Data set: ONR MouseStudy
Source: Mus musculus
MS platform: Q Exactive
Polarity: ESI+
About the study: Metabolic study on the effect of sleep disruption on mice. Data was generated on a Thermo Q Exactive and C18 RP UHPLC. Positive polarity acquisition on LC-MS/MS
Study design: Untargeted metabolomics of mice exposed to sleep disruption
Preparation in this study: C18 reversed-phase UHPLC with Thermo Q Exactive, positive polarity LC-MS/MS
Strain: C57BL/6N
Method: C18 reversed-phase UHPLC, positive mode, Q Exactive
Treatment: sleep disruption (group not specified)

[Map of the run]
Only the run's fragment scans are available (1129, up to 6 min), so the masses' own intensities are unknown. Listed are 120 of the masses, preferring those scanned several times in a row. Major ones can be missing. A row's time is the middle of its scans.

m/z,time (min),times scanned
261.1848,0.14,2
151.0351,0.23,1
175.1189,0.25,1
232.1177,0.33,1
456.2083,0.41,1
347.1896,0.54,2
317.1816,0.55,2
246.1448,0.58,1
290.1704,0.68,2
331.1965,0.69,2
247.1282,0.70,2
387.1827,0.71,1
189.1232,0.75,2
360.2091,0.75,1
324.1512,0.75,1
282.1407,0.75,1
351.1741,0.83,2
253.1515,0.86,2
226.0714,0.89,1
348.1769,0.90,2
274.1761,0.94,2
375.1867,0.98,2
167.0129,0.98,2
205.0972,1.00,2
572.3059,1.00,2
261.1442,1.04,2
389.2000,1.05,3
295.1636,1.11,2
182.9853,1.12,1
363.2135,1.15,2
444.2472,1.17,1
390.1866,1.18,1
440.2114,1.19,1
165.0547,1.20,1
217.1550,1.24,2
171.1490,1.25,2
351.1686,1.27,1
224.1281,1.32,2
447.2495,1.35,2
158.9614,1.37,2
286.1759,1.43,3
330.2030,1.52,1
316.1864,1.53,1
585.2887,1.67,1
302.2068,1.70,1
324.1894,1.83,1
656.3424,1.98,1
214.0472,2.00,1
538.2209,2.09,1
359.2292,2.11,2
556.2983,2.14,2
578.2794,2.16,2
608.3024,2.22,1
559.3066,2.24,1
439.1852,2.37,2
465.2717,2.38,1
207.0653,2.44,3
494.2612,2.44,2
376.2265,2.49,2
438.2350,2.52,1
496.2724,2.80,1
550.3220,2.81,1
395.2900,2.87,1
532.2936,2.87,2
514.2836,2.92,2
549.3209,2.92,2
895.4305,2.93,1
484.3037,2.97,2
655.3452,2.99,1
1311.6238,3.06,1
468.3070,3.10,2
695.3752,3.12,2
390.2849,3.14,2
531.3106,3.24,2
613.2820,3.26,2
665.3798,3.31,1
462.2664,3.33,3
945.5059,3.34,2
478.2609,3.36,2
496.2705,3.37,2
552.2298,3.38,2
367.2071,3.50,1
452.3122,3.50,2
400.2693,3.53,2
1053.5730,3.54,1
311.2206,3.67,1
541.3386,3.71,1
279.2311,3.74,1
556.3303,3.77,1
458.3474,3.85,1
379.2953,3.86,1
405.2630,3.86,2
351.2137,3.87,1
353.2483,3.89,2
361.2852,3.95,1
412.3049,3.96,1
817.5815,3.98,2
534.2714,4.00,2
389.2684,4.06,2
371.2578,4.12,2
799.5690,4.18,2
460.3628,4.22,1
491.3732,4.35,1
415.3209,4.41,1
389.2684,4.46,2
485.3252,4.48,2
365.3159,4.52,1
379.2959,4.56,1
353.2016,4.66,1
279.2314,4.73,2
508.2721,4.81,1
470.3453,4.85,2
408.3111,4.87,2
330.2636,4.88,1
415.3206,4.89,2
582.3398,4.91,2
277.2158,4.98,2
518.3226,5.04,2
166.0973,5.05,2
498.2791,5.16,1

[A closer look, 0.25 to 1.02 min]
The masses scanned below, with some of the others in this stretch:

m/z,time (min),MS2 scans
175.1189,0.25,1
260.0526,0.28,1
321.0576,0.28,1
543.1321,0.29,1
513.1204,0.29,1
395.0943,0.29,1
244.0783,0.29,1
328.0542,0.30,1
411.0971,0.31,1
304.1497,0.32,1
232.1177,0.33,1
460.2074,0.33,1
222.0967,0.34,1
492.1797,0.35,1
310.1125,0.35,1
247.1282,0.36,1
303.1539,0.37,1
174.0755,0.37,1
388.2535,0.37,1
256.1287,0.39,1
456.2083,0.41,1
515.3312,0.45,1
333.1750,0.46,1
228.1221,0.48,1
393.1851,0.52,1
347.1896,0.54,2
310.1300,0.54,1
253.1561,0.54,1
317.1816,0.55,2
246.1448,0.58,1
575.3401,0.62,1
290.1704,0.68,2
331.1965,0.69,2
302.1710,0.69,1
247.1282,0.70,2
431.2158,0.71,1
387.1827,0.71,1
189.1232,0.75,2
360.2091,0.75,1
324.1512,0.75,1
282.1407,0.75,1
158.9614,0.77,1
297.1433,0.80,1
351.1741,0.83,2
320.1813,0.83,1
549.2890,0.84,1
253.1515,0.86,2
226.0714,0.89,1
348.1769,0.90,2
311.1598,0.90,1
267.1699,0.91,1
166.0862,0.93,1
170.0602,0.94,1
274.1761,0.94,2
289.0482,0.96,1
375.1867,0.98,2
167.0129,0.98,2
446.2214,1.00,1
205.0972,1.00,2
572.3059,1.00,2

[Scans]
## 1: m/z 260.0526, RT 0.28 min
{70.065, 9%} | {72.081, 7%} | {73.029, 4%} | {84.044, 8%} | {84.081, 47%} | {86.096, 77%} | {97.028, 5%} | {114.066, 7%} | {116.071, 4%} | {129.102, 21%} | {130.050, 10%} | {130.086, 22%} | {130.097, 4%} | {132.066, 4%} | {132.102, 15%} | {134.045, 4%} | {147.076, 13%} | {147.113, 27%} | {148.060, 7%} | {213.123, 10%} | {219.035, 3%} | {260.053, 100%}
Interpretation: Tentatively N-acetylglucosamine, CC(=O)NC1C(O)OC(CO)C(O)C1O or a related isomer (C8H15NO6, [M+K]+). This ion alone may not settle the call. (p = 0.66).
Assigned peaks: 260.053 precursor; 148.060 C5H10NO4+; 134.045 C4H8NO4+; 132.102 C6H14NO2+; 132.066 C5H10NO3+; 130.086 C6H12NO2+; 130.050 C5H8NO3+; 116.071 C5H10NO2+; 97.028 C5H5O2+; 86.096 C5H12N+; 84.081 C5H10N+; 84.044 C4H6NO+; 73.029 C3H5O2+; 72.081 C4H10N+; 70.065 C4H8N+

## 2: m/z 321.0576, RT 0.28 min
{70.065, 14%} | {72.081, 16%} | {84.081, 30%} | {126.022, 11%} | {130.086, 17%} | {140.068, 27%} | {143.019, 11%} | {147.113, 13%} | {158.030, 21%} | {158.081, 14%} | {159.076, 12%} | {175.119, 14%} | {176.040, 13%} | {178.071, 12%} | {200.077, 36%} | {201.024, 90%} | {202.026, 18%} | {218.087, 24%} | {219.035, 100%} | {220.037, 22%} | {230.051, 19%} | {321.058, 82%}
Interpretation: Small ions: 159.076 C6H11N2O3+, 130.086 C6H12NO2+, 84.081 C5H10N+, 72.081 C4H10N+, 70.065 C4H8N+. Often a marker: 84.081 (lysine or pipecolate immonium); isomers are possible.

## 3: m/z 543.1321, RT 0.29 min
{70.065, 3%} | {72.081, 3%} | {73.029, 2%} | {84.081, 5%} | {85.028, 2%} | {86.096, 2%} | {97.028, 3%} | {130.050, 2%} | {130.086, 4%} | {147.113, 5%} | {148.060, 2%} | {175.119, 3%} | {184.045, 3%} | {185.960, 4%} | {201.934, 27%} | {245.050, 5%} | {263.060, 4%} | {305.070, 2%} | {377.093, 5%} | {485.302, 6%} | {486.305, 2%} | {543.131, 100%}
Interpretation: Small ions: 147.113 C6H15N2O2+, 130.050 C5H8NO3+, 86.096 C5H12N+, 85.028 C4H5O2+, 84.081 C5H10N+, 73.029 C3H5O2+, 72.081 C4H10N+, 70.065 C4H8N+. Often a marker: 84.081 (lysine or pipecolate immonium); isomers are possible.

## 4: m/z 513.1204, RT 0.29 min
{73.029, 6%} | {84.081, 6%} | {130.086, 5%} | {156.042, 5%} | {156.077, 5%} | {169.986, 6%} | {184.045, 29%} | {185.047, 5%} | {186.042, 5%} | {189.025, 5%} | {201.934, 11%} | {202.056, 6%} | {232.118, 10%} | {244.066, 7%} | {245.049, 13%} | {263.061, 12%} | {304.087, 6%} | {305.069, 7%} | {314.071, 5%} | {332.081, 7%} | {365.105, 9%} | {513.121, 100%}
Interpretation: Small ions: 130.086 C6H12NO2+, 84.081 C5H10N+, 73.029 C3H5O2+. Often a marker: 84.081 (lysine or pipecolate immonium); isomers are possible.

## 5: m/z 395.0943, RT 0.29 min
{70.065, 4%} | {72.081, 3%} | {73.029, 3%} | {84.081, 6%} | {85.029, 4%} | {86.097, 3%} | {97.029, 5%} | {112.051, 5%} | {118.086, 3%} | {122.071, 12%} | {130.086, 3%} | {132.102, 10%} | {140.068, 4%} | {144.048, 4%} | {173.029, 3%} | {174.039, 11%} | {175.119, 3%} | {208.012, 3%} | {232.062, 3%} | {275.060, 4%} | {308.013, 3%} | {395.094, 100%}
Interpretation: Small ions: 130.086 C6H12NO2+, 122.071 C6H8N3+, 118.086 C5H12NO2+, 97.029 C5H5O2+, 86.097 C5H12N+, 85.029 C4H5O2+, 84.081 C5H10N+, 73.029 C3H5O2+, 72.081 C4H10N+, 70.065 C4H8N+. Often a marker: 86.097 (leucine or isoleucine immonium), 84.081 (lysine or pipecolate immonium), 70.065 (proline immonium); isomers are possible.

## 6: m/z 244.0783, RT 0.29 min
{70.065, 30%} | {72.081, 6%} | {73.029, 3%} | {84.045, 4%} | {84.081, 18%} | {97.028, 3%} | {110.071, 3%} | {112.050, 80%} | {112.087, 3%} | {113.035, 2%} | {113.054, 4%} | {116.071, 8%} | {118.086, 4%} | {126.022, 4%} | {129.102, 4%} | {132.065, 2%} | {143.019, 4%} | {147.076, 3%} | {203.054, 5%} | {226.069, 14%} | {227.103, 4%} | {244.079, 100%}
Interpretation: Appears at about the same time as scan 1, and the two masses fit one molecule, C8H15NO6, as [M+K]+ there and [M+Na]+ here. That would make the ion C8H15NNaO6+.

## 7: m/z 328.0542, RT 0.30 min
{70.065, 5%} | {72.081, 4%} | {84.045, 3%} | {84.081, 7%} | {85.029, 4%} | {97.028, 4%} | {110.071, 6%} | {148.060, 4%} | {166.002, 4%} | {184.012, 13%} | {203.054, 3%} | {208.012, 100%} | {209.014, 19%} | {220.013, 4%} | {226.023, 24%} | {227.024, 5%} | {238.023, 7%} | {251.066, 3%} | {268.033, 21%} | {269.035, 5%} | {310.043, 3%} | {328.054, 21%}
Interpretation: Neutral losses: C2H4O2 to 268.033. Small ions: 84.081 C5H10N+. Tentative formulas, best first: C8H15N3O9P+ 0.48.

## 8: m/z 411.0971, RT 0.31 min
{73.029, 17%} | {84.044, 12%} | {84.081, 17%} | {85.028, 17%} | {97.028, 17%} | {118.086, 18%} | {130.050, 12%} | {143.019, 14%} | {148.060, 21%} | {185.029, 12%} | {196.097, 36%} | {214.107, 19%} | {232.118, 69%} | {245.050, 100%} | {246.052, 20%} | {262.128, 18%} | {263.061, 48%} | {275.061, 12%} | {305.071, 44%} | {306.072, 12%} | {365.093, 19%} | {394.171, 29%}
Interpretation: Neutral losses: CH2O2 to 365.093. Small ions: 130.050 C5H8NO3+, 118.086 C5H12NO2+, 97.028 C5H5O2+, 85.028 C4H5O2+, 84.081 C5H10N+, 84.044 C4H6NO+, 73.029 C3H5O2+. Often a marker: 84.081 (lysine or pipecolate immonium); isomers are possible. Tentative formulas, best first: C16H19N4O7S+ 0.30.

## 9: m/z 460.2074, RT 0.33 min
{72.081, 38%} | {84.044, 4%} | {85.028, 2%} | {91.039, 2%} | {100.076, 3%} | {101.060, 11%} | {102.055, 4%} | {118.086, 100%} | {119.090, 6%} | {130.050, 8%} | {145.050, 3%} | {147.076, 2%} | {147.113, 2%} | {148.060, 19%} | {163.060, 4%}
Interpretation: Tentative formulas, best first: C23H30N3O7+ 0.52. Top candidate: [M+H]+ of C23H29N3O7. Assuming C23H30N3O7+: assigned product ions: 148.060 C5H10NO4+, 130.050 C5H8NO3+, 118.086 C5H12NO2+, 101.060 C5H9O2+, 72.081 C4H10N+.

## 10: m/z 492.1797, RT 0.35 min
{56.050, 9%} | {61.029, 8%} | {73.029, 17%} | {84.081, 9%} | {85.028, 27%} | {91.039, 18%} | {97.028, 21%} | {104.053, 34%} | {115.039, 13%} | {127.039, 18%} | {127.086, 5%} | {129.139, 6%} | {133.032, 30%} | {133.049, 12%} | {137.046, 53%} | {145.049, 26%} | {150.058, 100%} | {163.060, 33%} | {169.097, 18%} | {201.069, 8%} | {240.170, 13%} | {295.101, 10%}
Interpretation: Small ions: 169.097 C8H13N2O2+, 129.139 C7H17N2+, 127.039 C6H7O3+, 115.039 C5H7O3+, 97.028 C5H5O2+, 91.039 C3H7O3+, 85.028 C4H5O2+, 84.081 C5H10N+, 73.029 C3H5O2+, 61.029 C2H5O2+, 56.050 C3H6N+.

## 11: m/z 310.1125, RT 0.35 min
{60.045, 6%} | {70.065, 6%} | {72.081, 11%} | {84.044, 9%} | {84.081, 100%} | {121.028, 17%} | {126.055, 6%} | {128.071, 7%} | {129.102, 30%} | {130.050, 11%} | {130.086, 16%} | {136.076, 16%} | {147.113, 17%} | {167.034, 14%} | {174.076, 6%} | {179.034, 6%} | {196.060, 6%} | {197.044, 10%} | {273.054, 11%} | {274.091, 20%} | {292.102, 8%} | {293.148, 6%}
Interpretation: Tentatively N-acetylneuraminate, CC(=O)NC1C(O)CC(O)(C(=O)O)OC1C(O)C(O)CO or a related isomer (C11H19NO9, [M+H]+). (p = 0.67).
Possible structures for C11H19NO9 [M+H]+ (probability): N-acetylneuraminate, CC(=O)NC1C(O)CC(O)(C(=O)O)OC1C(O)C(O)CO (0.17); Aceneuramic acid, CC(=O)NC(C(O)CC(=O)C(=O)O)C(O)C(O)C(O)CO (0.16); CC(=O)NC1C(C(=O)O)OC(C(O)C(O)CO)C(O)C1O (0.06); CC(=O)NC(C(O)C(O)CO)C1OC(O)(C(=O)O)CC1O (0.04); CC(=O)NC1C(O)CC2(OC1C(O)C(O)CO)OC2(O)O (0.04); none of these (0.53)
Assigned peaks: 292.102 C11H18NO8+ loss of H2O; 274.091 C11H16NO7+ loss of 2 H2O; 197.044 C9H9O5+; 196.060 C9H10NO4+; 179.034 C9H7O4+; 174.076 C7H12NO4+; 167.034 C8H7O4+; 136.076 C8H10NO+; 130.086 C6H12NO2+; 130.050 C5H8NO3+; 128.071 C6H10NO2+; 126.055 C6H8NO2+; 121.028 C7H5O2+; 84.081 C5H10N+; 84.044 C4H6NO+; 72.081 C4H10N+; 70.065 C4H8N+; 60.045 C2H6NO+

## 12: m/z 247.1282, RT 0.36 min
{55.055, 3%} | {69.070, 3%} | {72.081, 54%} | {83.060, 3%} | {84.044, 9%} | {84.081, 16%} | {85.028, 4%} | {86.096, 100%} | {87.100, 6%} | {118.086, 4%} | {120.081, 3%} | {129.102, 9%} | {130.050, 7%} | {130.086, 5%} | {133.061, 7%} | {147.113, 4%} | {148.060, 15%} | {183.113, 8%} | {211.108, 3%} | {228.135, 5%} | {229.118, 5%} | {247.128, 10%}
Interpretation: Ion C10H19N2O5+, likely [M+H]+ of C10H18N2O5; structure open. (p = 0.99). Likely class: Carboxylic acids and derivatives.
Possible structures for C10H18N2O5 [M+H]+ (probability): Ile-Asp, CCC(C)C(N)C(=O)NC(CC(=O)O)C(=O)O (0.13); Leu-Asp, CC(C)CC(N)C(=O)NC(CC(=O)O)C(=O)O (0.11); Asp-Ile, CCC(C)C(NC(=O)C(N)CC(=O)O)C(=O)O (0.07); none of these (0.69)
Assigned peaks: 247.128 precursor; 229.118 C10H17N2O4+ loss of H2O; 183.113 C9H15N2O2+ loss of CH2O2 + H2O; 148.060 C5H10NO4+ loss of C5H9NO; 133.061 C4H9N2O3+; 130.086 C6H12NO2+; 130.050 C5H8NO3+; 129.102 C6H13N2O+; 118.086 C5H12NO2+; 86.096 C5H12N+; 84.081 C5H10N+; 84.044 C4H6NO+; 72.081 C4H10N+

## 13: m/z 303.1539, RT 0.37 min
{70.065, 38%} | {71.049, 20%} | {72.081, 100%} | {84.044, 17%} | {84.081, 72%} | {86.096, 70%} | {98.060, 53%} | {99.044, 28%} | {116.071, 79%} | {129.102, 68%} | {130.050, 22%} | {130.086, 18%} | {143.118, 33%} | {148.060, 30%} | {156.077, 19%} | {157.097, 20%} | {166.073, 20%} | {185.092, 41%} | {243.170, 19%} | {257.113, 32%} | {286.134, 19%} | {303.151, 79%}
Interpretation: Neutral losses: C2H6O to 257.113, C6H10O4 to 157.097. Small ions: 157.097 C7H13N2O2+, 156.077 C6H10N3O2+, 130.050 C5H8NO3+, 116.071 C5H10NO2+, 99.044 C5H7O2+, 98.060 C5H8NO+, 86.096 C5H12N+, 84.081 C5H10N+, 84.044 C4H6NO+, 72.081 C4H10N+, 71.049 C4H7O+, 70.065 C4H8N+. Often a marker: 86.096 (leucine or isoleucine immonium), 84.081 (lysine or pipecolate immonium), 84.044 (glutamate or glutamine fragment); isomers are possible. Tentative formulas, best first: C13H23N2O6+ 0.28.

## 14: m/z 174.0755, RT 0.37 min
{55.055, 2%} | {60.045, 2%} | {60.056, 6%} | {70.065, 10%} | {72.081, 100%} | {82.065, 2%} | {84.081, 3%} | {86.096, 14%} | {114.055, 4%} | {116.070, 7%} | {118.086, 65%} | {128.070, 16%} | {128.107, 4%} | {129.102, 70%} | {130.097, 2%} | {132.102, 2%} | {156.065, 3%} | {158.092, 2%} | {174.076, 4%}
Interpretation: Ion C7H12NO4+, likely [M+H]+ of C7H11NO4; structure open. (p = 0.81).
Assigned peaks: 174.076 precursor; 128.070 C6H10NO2+ loss of CH2O2; 118.086 C5H12NO2+ loss of C2O2; 116.070 C5H10NO2+ loss of C2H2O2; 86.096 C5H12N+ loss of C2O4; 72.081 C4H10N+; 70.065 C4H8N+

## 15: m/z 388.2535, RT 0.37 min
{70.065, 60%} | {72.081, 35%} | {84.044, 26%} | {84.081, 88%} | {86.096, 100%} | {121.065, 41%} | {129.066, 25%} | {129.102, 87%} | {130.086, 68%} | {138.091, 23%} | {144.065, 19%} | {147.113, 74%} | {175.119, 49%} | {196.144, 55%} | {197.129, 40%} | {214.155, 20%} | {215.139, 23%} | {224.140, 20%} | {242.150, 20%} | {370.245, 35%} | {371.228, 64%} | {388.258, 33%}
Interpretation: Ion C17H34N5O5+, likely [M+H]+ of C17H33N5O5; structure open. (p = 0.96). Likely class: Polypeptides.
Possible structures for C17H33N5O5 [M+H]+ (probability): glutaminylisoleucyllysine, CCC(C)C(NC(=O)C(N)CCC(N)=O)C(=O)NC(CCCCN)C(=O)O (0.16); glutaminylleucyllysine, CC(C)CC(NC(=O)C(N)CCC(N)=O)C(=O)NC(CCCCN)C(=O)O (0.14); none of these (0.70)
Assigned peaks: 388.258 precursor; 371.228 C17H31N4O5+ loss of NH3; 370.245 C17H32N5O4+ loss of H2O; 242.150 C11H20N3O3+; 224.140 C11H18N3O2+; 215.139 C10H19N2O3+; 214.155 C10H20N3O2+; 197.129 C10H17N2O2+; 196.144 C10H18N3O+; 175.119 C6H15N4O2+; 147.113 C6H15N2O2+; 144.065 C6H10NO3+; 138.091 C8H12NO+; 130.086 C6H12NO2+; 129.102 C6H13N2O+; 129.066 C5H9N2O2+; 121.065 C8H9O+; 86.096 C5H12N+; 84.081 C5H10N+; 84.044 C4H6NO+; 72.081 C4H10N+; 70.065 C4H8N+

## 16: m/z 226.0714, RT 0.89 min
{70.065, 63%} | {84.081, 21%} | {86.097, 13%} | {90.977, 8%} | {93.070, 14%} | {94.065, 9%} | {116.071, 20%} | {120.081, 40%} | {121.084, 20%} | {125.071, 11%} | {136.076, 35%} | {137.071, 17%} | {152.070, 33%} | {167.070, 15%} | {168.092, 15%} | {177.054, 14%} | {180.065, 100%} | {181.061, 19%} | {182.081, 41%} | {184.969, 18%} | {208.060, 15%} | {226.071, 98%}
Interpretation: Ion C10H12NO5+, likely [M+H]+ of C10H11NO5; structure open. This scan alone may not settle the call. (p = 0.86).
Assigned peaks: 226.071 precursor; 208.060 C10H10NO4+ loss of H2O; 182.081 C9H12NO3+ loss of CO2; 180.065 C9H10NO3+ loss of CH2O2; 167.070 C9H11O3+ loss of CHNO2; 152.070 C8H10NO2+ loss of C2H2O3; 136.076 C8H10NO+ loss of C2H2O4; 120.081 C8H10N+; 94.065 C6H8N+; 93.070 C7H9+; 70.065 C4H8N+

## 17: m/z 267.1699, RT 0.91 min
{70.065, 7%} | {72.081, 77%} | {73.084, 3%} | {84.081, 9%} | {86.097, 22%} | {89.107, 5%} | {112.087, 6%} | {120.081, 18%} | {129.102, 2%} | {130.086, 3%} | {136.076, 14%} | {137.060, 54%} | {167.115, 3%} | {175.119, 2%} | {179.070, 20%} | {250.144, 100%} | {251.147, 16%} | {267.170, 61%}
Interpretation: [M+H]+ of C14H22N2O3, probably COc1cc(CCC(=O)NCCCCN)ccc1O. (p = 0.74). Likely class: Phenols.
Possible structures for C14H22N2O3 [M+H]+ (probability): COc1cc(CCC(=O)NCCCCN)ccc1O (0.74); none of these (0.26)
Assigned peaks: 267.170 precursor; 250.144 C14H20NO3+ loss of NH3; 179.070 C10H11O3+ (piece *C(=O)CCc1ccc(O)c(OC)c1); 137.060 C8H9O2+ (piece *Cc1ccc(O)c(OC)c1); 136.076 C8H10NO+; 120.081 C8H10N+; 89.107 C4H13N2+ (piece *NCCCCN); 86.097 C5H12N+; 84.081 C5H10N+; 72.081 C4H10N+ (piece *CCCCN); 70.065 C4H8N+

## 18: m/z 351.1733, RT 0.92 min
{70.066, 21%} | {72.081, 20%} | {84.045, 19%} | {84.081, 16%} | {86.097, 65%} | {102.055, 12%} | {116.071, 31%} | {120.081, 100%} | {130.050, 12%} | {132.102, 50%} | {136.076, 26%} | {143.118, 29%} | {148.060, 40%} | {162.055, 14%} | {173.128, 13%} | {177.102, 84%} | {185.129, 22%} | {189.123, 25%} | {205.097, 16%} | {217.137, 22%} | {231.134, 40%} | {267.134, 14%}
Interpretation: Small ions: 143.118 C7H15N2O+, 136.076 C8H10NO+, 132.102 C6H14NO2+, 130.050 C5H8NO3+, 120.081 C8H10N+, 116.071 C5H10NO2+, 102.055 C4H8NO2+, 86.097 C5H12N+, 84.081 C5H10N+, 84.045 C4H6NO+, 72.081 C4H10N+, 70.066 C4H8N+. Often a marker: 136.076 (tyrosine immonium), 120.081 (phenylalanine immonium), 86.097 (leucine or isoleucine immonium); isomers are possible. Tentative formulas, best first: C18H27N2O3S+ 0.29.

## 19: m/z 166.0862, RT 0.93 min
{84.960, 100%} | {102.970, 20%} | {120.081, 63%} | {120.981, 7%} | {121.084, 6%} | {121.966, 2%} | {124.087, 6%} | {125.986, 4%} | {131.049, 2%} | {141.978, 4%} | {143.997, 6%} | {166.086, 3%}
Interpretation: Ion formula C9H12NO2+; adduct and structure open. Possibly formed in the source. Some main peaks are unassigned, so the spectrum may be mixed.

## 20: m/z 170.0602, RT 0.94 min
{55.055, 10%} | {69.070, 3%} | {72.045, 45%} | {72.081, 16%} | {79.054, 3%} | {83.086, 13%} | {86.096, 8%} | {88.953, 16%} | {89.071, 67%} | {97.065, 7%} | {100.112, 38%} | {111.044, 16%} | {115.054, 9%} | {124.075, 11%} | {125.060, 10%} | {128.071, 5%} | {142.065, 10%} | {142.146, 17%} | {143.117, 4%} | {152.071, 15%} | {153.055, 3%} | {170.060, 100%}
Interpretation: Ion formula probably C11H8NO+. Possibly formed in the source. Some main peaks are unassigned, so the spectrum may be mixed.

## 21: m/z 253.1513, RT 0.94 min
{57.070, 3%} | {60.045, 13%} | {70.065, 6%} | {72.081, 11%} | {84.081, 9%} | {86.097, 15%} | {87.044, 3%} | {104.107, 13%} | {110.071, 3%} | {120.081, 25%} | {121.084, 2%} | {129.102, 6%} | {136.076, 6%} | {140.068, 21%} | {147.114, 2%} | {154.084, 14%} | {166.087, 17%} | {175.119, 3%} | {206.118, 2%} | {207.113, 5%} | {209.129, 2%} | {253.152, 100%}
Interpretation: Ion formula probably C11H22N2NaO3+. (p = 0.72). Likely class: Carboxylic acids and derivatives.
Assigned peaks: 253.152 precursor; 166.087 C9H12NO2+; 154.084 C6H13NNaO2+ loss of C5H9NO; 140.068 C5H11NNaO2+; 136.076 C8H10NO+; 129.102 C6H13N2O+; 120.081 C8H10N+; 104.107 C5H14NO+; 87.044 C4H7O2+; 86.097 C5H12N+; 84.081 C5H10N+; 72.081 C4H10N+; 70.065 C4H8N+; 60.045 C2H6NO+; 57.070 C4H9+

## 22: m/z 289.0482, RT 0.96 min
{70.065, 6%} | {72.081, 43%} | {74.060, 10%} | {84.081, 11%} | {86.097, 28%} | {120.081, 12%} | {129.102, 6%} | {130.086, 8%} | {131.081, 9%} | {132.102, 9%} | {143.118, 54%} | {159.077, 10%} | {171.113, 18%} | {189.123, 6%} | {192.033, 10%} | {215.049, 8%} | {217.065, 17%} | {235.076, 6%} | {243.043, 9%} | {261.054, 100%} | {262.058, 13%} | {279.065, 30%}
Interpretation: Neutral losses: CO to 261.054. Small ions: 159.077 C6H11N2O3+, 131.081 C5H11N2O2+, 130.086 C6H12NO2+, 120.081 C8H10N+, 86.097 C5H12N+, 84.081 C5H10N+, 74.060 C3H8NO+, 72.081 C4H10N+, 70.065 C4H8N+. Often a marker: 86.097 (leucine or isoleucine immonium); isomers are possible.

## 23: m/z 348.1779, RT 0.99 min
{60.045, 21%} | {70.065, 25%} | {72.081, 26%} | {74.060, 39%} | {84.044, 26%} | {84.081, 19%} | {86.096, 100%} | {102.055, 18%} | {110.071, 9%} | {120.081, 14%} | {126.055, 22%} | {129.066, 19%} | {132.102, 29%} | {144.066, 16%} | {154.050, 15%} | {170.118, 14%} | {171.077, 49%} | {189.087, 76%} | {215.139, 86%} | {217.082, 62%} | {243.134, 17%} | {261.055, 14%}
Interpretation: Ion C14H26N3O7+, likely [M+H]+ of C14H25N3O7; structure open. This scan alone may not settle the call. (p = 0.74).
Assigned peaks: 243.134 C11H19N2O4+; 217.082 C8H13N2O5+; 215.139 C10H19N2O3+; 189.087 C7H13N2O4+; 171.077 C7H11N2O3+; 170.118 C9H16NO2+; 154.050 C7H8NO3+; 144.066 C6H10NO3+; 132.102 C6H14NO2+; 129.066 C5H9N2O2+; 126.055 C6H8NO2+; 120.081 C8H10N+; 110.071 C5H8N3+; 102.055 C4H8NO2+; 86.096 C5H12N+; 84.081 C5H10N+; 84.044 C4H6NO+; 74.060 C3H8NO+; 72.081 C4H10N+; 70.065 C4H8N+; 60.045 C2H6NO+

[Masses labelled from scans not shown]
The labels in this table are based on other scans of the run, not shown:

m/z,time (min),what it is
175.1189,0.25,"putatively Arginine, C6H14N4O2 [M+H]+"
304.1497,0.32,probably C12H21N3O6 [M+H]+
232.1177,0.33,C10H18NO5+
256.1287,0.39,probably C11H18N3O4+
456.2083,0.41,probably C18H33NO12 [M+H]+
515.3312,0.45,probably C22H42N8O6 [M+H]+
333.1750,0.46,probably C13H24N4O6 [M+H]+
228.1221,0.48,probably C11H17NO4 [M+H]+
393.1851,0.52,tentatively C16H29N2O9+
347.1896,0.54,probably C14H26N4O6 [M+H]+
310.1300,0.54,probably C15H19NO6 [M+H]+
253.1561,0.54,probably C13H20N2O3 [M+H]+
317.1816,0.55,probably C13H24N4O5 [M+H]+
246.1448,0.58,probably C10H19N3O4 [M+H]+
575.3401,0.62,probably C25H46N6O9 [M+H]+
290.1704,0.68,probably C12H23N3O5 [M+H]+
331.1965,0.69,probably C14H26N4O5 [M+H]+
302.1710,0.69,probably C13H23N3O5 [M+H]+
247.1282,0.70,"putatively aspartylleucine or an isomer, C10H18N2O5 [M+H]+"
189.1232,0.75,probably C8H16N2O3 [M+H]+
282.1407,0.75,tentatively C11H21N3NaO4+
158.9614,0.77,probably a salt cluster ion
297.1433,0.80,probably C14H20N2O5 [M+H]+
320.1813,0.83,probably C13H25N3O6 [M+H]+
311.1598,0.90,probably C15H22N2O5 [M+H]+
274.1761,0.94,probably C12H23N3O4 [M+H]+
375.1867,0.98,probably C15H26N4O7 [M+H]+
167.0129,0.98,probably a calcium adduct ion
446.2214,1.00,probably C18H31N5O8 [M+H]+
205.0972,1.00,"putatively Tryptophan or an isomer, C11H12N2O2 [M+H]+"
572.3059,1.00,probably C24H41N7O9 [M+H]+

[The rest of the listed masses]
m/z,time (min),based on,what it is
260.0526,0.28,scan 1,"tentatively N-acetylglucosamine or an isomer, C8H15NO6 [M+K]+"
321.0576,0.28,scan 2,no label
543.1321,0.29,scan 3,no label
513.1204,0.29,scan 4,no label
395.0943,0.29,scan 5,no label
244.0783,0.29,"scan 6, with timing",probably [M+Na]+ of the molecule that gives 260.0526 (tentatively N-acetylglucosamine or an isomer)
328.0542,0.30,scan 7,no label
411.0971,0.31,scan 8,no label
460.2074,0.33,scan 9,no label
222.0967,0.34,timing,probably [M+H]+ of the molecule that gives 260.0526 (tentatively N-acetylglucosamine or an isomer)
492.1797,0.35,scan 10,no label
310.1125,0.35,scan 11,"tentatively N-acetylneuraminate or an isomer, C11H19NO9 [M+H]+"
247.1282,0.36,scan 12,probably C10H18N2O5 [M+H]+
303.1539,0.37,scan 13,no label
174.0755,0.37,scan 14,probably C7H11NO4 [M+H]+
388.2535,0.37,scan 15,probably C17H33N5O5 [M+H]+
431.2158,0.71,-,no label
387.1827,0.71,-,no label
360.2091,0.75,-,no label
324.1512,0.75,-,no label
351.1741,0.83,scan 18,no label
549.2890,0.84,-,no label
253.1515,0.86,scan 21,tentatively C11H22N2NaO3+
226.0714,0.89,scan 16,probably C10H11NO5 [M+H]+
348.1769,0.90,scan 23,probably C14H25N3O7 [M+H]+
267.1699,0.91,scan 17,"likely COc1cc(CCC(=O)NCCCCN)ccc1O, C14H22N2O3 [M+H]+"
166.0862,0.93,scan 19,probably C9H12NO2+ (the spectrum may be mixed)
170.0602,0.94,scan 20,tentatively C11H8NO+ (the spectrum may be mixed)
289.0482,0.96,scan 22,no label

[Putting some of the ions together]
- At 0.28 min, 3 masses probably come from one molecule, tentatively N-acetylglucosamine or an isomer (C8H15NO6): 260.0526 [M+K]+, 222.0967 [M+H]+ and 244.0783 [M+Na]+.